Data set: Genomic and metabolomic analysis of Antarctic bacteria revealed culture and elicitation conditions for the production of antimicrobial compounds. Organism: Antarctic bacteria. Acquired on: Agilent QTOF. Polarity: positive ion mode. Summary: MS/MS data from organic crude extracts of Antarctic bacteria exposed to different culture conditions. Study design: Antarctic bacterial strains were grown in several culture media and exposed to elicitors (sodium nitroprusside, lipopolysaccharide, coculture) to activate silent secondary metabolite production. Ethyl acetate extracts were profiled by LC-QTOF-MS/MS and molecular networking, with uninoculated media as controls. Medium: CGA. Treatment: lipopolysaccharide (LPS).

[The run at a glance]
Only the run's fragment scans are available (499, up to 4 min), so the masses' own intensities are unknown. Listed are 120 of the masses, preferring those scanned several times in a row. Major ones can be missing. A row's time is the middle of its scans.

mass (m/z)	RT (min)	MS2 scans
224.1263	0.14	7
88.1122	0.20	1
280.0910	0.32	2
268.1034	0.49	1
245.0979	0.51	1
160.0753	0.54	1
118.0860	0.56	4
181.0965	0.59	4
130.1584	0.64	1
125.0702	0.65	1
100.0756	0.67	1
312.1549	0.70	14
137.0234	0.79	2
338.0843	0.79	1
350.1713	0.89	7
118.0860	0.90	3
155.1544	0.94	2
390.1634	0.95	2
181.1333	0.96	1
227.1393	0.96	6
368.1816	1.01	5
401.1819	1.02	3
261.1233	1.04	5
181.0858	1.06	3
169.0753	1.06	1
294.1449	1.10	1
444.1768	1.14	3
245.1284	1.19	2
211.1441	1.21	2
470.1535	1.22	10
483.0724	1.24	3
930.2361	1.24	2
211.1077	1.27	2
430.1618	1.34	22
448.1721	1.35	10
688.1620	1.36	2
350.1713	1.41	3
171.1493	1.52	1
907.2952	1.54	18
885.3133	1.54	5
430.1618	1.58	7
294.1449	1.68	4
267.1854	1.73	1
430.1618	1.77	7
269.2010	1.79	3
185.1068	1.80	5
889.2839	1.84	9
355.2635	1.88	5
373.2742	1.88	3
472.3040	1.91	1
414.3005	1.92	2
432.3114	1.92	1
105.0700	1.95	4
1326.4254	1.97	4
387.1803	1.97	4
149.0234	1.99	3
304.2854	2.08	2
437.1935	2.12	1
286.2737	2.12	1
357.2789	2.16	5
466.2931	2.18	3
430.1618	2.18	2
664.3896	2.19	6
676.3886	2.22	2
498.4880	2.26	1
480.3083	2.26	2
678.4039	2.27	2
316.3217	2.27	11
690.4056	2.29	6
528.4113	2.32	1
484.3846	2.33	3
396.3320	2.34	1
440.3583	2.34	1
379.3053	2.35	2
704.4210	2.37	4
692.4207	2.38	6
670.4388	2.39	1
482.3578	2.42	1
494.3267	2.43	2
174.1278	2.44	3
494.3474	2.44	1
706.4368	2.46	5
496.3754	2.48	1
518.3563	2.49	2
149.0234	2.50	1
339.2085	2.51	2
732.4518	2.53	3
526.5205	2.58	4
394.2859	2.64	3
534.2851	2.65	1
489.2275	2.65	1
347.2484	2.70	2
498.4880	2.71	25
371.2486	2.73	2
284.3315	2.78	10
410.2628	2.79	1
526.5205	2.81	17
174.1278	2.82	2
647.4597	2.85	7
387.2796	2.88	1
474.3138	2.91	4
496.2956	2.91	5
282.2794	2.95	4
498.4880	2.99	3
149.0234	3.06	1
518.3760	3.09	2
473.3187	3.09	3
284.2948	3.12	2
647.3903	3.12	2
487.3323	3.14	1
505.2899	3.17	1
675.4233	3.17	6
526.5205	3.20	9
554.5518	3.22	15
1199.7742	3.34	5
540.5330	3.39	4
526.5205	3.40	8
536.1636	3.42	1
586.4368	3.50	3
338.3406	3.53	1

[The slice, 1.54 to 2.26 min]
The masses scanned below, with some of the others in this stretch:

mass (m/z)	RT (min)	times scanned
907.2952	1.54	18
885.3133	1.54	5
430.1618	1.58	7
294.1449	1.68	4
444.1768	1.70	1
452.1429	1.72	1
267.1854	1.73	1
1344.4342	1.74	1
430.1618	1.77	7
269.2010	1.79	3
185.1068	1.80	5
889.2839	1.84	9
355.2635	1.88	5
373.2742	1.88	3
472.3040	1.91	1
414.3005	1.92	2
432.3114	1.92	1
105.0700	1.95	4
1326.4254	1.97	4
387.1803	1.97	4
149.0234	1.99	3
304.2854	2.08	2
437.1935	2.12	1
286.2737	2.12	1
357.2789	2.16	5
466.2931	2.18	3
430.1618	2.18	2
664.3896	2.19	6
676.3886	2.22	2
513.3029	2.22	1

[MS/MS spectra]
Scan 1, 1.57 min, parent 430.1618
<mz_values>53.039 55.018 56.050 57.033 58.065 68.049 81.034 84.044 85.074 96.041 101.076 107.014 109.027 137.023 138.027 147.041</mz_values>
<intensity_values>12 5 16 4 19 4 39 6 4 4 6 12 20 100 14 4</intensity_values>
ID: Small ions: 58.065 C3H8N+, 56.050 C3H6N+, 53.039 C4H5+. No formula scored well. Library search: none.

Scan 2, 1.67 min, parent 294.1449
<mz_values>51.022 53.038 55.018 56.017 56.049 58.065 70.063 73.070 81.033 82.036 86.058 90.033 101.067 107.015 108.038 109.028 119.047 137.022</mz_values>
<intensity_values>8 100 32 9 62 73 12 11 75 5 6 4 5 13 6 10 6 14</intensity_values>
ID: Small ions: 86.058 C4H8NO+, 58.065 C3H8N+, 56.049 C3H6N+, 55.018 C3H3O+. Tentative formulas, best first: C14H20N3O4+ 0.10. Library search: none.

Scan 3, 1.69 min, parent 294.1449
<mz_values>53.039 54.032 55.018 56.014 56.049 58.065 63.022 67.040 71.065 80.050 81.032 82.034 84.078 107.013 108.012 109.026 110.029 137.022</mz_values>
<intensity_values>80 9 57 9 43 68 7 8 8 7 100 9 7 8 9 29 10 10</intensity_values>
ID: Small ions: 80.050 C5H6N+, 58.065 C3H8N+, 56.049 C3H6N+, 56.014 C2H2NO+, 55.018 C3H3O+, 53.039 C4H5+. Tentative formulas, best first: C14H20N3O4+ 0.12. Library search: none.

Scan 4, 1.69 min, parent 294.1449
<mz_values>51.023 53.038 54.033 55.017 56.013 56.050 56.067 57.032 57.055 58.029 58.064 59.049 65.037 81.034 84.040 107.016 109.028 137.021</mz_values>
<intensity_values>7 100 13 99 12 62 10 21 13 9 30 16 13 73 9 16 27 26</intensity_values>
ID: Small ions: 59.049 C3H7O+, 58.064 C3H8N+, 58.029 C2H4NO+, 57.032 C3H5O+, 56.050 C3H6N+, 56.013 C2H2NO+, 55.017 C3H3O+, 54.033 C3H4N+. Tentative formulas, best first: C14H20N3O4+ 0.10. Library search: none.

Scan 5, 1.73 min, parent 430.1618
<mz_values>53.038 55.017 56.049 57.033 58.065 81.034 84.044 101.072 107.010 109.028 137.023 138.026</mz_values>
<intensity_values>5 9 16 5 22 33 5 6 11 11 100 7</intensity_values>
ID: Small ions: 101.072 C4H9N2O+, 58.065 C3H8N+, 56.049 C3H6N+, 55.017 C3H3O+. Tentative formulas, best first: C18H28N3O7S+ 0.09. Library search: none.

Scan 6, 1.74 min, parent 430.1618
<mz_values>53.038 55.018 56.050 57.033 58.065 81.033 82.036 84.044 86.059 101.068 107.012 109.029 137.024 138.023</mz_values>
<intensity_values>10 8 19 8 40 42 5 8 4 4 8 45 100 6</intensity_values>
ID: Small ions: 58.065 C3H8N+, 57.033 C3H5O+, 56.050 C3H6N+, 55.018 C3H3O+. Tentative formulas, best first: C18H28N3O7S+ 0.11. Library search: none.

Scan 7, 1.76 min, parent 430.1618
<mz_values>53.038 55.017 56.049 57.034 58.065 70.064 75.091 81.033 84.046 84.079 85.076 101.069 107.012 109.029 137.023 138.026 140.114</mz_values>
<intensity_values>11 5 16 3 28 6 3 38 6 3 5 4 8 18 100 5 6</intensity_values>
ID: Small ions: 70.064 C4H8N+, 58.065 C3H8N+, 56.049 C3H6N+, 55.017 C3H3O+, 53.038 C4H5+. No formula scored well. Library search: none.

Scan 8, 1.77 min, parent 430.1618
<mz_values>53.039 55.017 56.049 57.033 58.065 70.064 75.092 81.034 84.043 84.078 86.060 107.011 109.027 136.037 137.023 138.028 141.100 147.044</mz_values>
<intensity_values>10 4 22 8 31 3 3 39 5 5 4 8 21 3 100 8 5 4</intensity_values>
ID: Small ions: 58.065 C3H8N+, 57.033 C3H5O+, 56.049 C3H6N+, 53.039 C4H5+. No formula scored well. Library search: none.

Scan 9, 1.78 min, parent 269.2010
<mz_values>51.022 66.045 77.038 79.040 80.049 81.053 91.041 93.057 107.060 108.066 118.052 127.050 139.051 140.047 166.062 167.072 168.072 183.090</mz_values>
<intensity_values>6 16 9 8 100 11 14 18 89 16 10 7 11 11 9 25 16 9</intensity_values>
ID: [M+H]+ of C18H24N2, probably 6PPD, CC(C)CC(C)Nc1ccc(Nc2ccccc2)cc1. Confidence 0.88.
Possible structures for C18H24N2 [M+H]+ (probability):
  88% 6PPD, CC(C)CC(C)Nc1ccc(Nc2ccccc2)cc1
  4% 4-N-hexan-2-yl-1-N-phenylbenzene-1,4-diamine, CCCCC(C)Nc1ccc(Nc2ccccc2)cc1
  8% not listed
Peak formulas, by exact mass:
  51.022: C4H3+
  77.038: C6H5+ phenyl
  80.049: C5H6N+ (loss of C13H19N)
  107.060: C6H7N2+ (loss of C12H18)
  183.090: C12H11N2+ (loss of C6H14)

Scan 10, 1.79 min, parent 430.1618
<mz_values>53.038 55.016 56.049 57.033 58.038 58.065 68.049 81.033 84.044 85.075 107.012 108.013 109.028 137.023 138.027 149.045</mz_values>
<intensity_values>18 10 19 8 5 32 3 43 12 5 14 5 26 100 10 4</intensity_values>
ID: Small ions: 85.075 C4H9N2+, 58.065 C3H8N+, 57.033 C3H5O+, 56.049 C3H6N+, 55.016 C3H3O+. Tentative formulas, best first: C18H28N3O7S+ 0.09. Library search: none.

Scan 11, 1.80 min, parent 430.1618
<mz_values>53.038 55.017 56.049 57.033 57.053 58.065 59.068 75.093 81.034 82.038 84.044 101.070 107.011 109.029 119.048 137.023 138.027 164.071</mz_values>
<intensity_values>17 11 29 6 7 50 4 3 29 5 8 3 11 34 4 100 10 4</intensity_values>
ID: Small ions: 58.065 C3H8N+, 57.033 C3H5O+, 56.049 C3H6N+, 55.017 C3H3O+. Tentative formulas, best first: C18H28N3O7S+ 0.11. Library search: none.

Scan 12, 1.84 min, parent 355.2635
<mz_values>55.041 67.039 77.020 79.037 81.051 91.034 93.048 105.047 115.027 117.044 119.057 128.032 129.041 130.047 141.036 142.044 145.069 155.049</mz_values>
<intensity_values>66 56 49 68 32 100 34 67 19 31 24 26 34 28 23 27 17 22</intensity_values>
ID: Ion formula probably C24H35O2+. Another ion of the same compound would help confirm this. Some main peaks are unassigned, so the spectrum may be mixed.

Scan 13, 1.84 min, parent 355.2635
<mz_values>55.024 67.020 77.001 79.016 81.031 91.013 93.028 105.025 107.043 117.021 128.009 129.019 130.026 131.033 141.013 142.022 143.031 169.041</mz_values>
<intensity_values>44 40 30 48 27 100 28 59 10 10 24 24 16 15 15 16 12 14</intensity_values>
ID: Ion formula probably C24H35O2+. Another ion of the same compound would help confirm this. Some main peaks are unassigned, so the spectrum may be mixed.

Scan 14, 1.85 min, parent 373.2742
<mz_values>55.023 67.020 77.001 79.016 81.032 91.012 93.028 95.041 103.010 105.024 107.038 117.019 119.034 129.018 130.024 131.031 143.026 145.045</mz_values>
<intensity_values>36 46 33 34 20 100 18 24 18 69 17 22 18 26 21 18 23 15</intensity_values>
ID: Composition C24H37O3+; not identified further. This scan alone may not settle the call. Some main peaks are unassigned, so the spectrum may be mixed.

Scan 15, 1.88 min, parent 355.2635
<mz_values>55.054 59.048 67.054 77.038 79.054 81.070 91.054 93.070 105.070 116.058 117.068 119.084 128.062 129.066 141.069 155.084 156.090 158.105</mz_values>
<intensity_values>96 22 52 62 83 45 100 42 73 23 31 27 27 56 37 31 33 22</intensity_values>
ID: Ion formula probably C24H35O2+. Another ion of the same compound would help confirm this. Confidence 0.73.
Peak formulas, by exact mass:
  55.054: C4H7+
  59.048: C3H7O+
  67.054: C5H7+
  77.038: C6H5+
  79.054: C6H7+
  81.070: C6H9+
  91.054: C7H7+
  93.070: C7H9+
  105.070: C8H9+
  119.084: C9H11+
  141.069: C11H9+
  155.084: C12H11+

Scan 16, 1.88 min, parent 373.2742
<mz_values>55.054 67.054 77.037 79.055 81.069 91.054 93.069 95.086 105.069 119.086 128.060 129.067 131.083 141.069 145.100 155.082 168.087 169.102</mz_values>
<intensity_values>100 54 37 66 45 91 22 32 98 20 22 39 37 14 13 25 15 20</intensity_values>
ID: Likely formula C24H36O3 ([M+H]+, ion C24H37O3+). Confidence 0.75. Likely class: Steroids and steroid derivatives.
Peak formulas, by exact mass:
  55.054: C4H7+
  67.054: C5H7+
  77.037: C6H5+
  79.055: C6H7+
  81.069: C6H9+
  91.054: C7H7+
  93.069: C7H9+
  95.086: C7H11+
  105.069: C8H9+
  119.086: C9H11+
  141.069: C11H9+
  145.100: C11H13+
  169.102: C13H13+

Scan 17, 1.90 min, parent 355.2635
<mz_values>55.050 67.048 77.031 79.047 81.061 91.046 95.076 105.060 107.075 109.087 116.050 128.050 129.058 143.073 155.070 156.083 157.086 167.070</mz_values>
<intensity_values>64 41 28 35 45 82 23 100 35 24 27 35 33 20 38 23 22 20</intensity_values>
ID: Ion formula probably C24H35O2+. Another ion of the same compound would help confirm this. Some main peaks are unassigned, so the spectrum may be mixed.

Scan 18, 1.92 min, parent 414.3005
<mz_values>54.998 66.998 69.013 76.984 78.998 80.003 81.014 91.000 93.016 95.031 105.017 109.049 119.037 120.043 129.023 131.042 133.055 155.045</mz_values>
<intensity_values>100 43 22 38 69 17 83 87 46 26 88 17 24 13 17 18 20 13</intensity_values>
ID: Ion formula probably C26H40NO3+. This scan alone may not settle the call. Some main peaks are unassigned, so the spectrum may be mixed.

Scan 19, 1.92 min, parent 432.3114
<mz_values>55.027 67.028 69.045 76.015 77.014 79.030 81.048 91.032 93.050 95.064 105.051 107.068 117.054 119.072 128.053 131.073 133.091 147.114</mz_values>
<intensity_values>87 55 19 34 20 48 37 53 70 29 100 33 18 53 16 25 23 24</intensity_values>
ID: Ion formula probably C26H42NO4+. This scan alone may not settle the call. Some main peaks are unassigned, so the spectrum may be mixed.

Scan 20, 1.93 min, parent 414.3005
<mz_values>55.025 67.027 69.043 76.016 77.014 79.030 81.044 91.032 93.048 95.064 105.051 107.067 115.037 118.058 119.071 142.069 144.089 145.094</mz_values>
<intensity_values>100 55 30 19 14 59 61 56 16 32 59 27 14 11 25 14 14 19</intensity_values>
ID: Ion formula probably C26H40NO3+. This scan alone may not settle the call. Some main peaks are unassigned, so the spectrum may be mixed.

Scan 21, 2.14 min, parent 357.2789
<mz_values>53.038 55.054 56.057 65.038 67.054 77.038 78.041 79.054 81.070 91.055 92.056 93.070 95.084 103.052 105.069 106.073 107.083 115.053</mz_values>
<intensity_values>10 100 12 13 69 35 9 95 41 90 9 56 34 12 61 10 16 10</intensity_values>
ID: Ion formula probably C24H37O2+. Confidence 0.56.
Peak formulas, by exact mass:
  53.038: C4H5+
  55.054: C4H7+
  65.038: C5H5+
  67.054: C5H7+
  77.038: C6H5+
  79.054: C6H7+
  81.070: C6H9+
  91.055: C7H7+
  93.070: C7H9+
  95.084: C7H11+
  103.052: C8H7+
  105.069: C8H9+
  115.053: C9H7+

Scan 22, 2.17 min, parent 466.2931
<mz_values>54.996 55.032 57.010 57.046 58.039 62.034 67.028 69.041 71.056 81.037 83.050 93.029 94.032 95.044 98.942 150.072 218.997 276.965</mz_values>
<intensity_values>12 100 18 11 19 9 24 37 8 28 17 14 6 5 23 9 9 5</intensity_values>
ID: Ion formula probably C22H45NO7P+. This scan alone may not settle the call.

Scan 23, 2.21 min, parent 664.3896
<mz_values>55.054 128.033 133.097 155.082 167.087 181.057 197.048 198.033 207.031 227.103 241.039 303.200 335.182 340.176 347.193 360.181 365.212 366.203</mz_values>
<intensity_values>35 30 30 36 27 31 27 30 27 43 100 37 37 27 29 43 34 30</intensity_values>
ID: Ion formula probably C31H55N5NaO9+. Another ion of the same compound would help confirm this. Confidence 0.66.
Peak formulas, by exact mass:
  55.054: C4H7+
  133.097: C5H13N2O2+

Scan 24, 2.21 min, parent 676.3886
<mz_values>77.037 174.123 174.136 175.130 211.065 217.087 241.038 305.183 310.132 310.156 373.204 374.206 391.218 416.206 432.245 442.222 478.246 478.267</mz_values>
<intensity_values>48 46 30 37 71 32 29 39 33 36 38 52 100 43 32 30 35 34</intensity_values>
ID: Likely formula C32H55N5O9 ([M+Na]+, ion C32H55N5NaO9+). Another ion of the same compound would help confirm this. Confidence 0.74.
Peak formulas, by exact mass:
  211.065: C4H11N4O6+
  217.087: C13H13O3+

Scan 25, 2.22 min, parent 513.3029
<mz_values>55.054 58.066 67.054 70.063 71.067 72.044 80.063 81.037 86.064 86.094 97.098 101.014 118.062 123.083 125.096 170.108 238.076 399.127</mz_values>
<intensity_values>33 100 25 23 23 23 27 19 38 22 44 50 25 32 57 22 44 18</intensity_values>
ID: Small ions: 72.044 C3H6NO+, 58.066 C3H8N+, 55.054 C4H7+. No formula scored well. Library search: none.

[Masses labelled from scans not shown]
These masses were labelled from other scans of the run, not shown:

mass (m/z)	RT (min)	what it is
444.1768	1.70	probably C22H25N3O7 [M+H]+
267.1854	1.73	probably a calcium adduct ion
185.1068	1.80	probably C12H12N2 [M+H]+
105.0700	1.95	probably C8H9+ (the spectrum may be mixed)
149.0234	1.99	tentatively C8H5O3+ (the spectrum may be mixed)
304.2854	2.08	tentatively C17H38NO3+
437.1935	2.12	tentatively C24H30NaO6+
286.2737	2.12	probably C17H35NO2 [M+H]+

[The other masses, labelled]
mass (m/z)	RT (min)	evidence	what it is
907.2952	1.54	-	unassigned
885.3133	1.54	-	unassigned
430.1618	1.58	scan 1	unassigned
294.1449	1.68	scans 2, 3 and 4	unassigned
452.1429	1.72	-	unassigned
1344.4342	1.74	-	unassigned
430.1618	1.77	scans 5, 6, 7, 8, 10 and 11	unassigned
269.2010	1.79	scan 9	likely 6PPD, C18H24N2 [M+H]+, usually a lab contaminant
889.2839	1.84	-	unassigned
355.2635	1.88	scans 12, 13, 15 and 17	tentatively C24H35O2+ (the spectrum may be mixed)
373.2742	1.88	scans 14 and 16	probably C24H36O3 [M+H]+
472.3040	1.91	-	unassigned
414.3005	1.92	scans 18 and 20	tentatively C26H40NO3+ (the spectrum may be mixed)
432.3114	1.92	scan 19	tentatively C26H42NO4+ (the spectrum may be mixed)
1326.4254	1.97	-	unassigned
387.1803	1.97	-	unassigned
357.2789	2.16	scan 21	tentatively C24H37O2+
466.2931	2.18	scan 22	tentatively C22H45NO7P+
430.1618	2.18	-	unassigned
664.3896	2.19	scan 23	tentatively C31H55N5NaO9+
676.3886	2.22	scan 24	probably C32H55N5O9 [M+Na]+
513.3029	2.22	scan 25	unassigned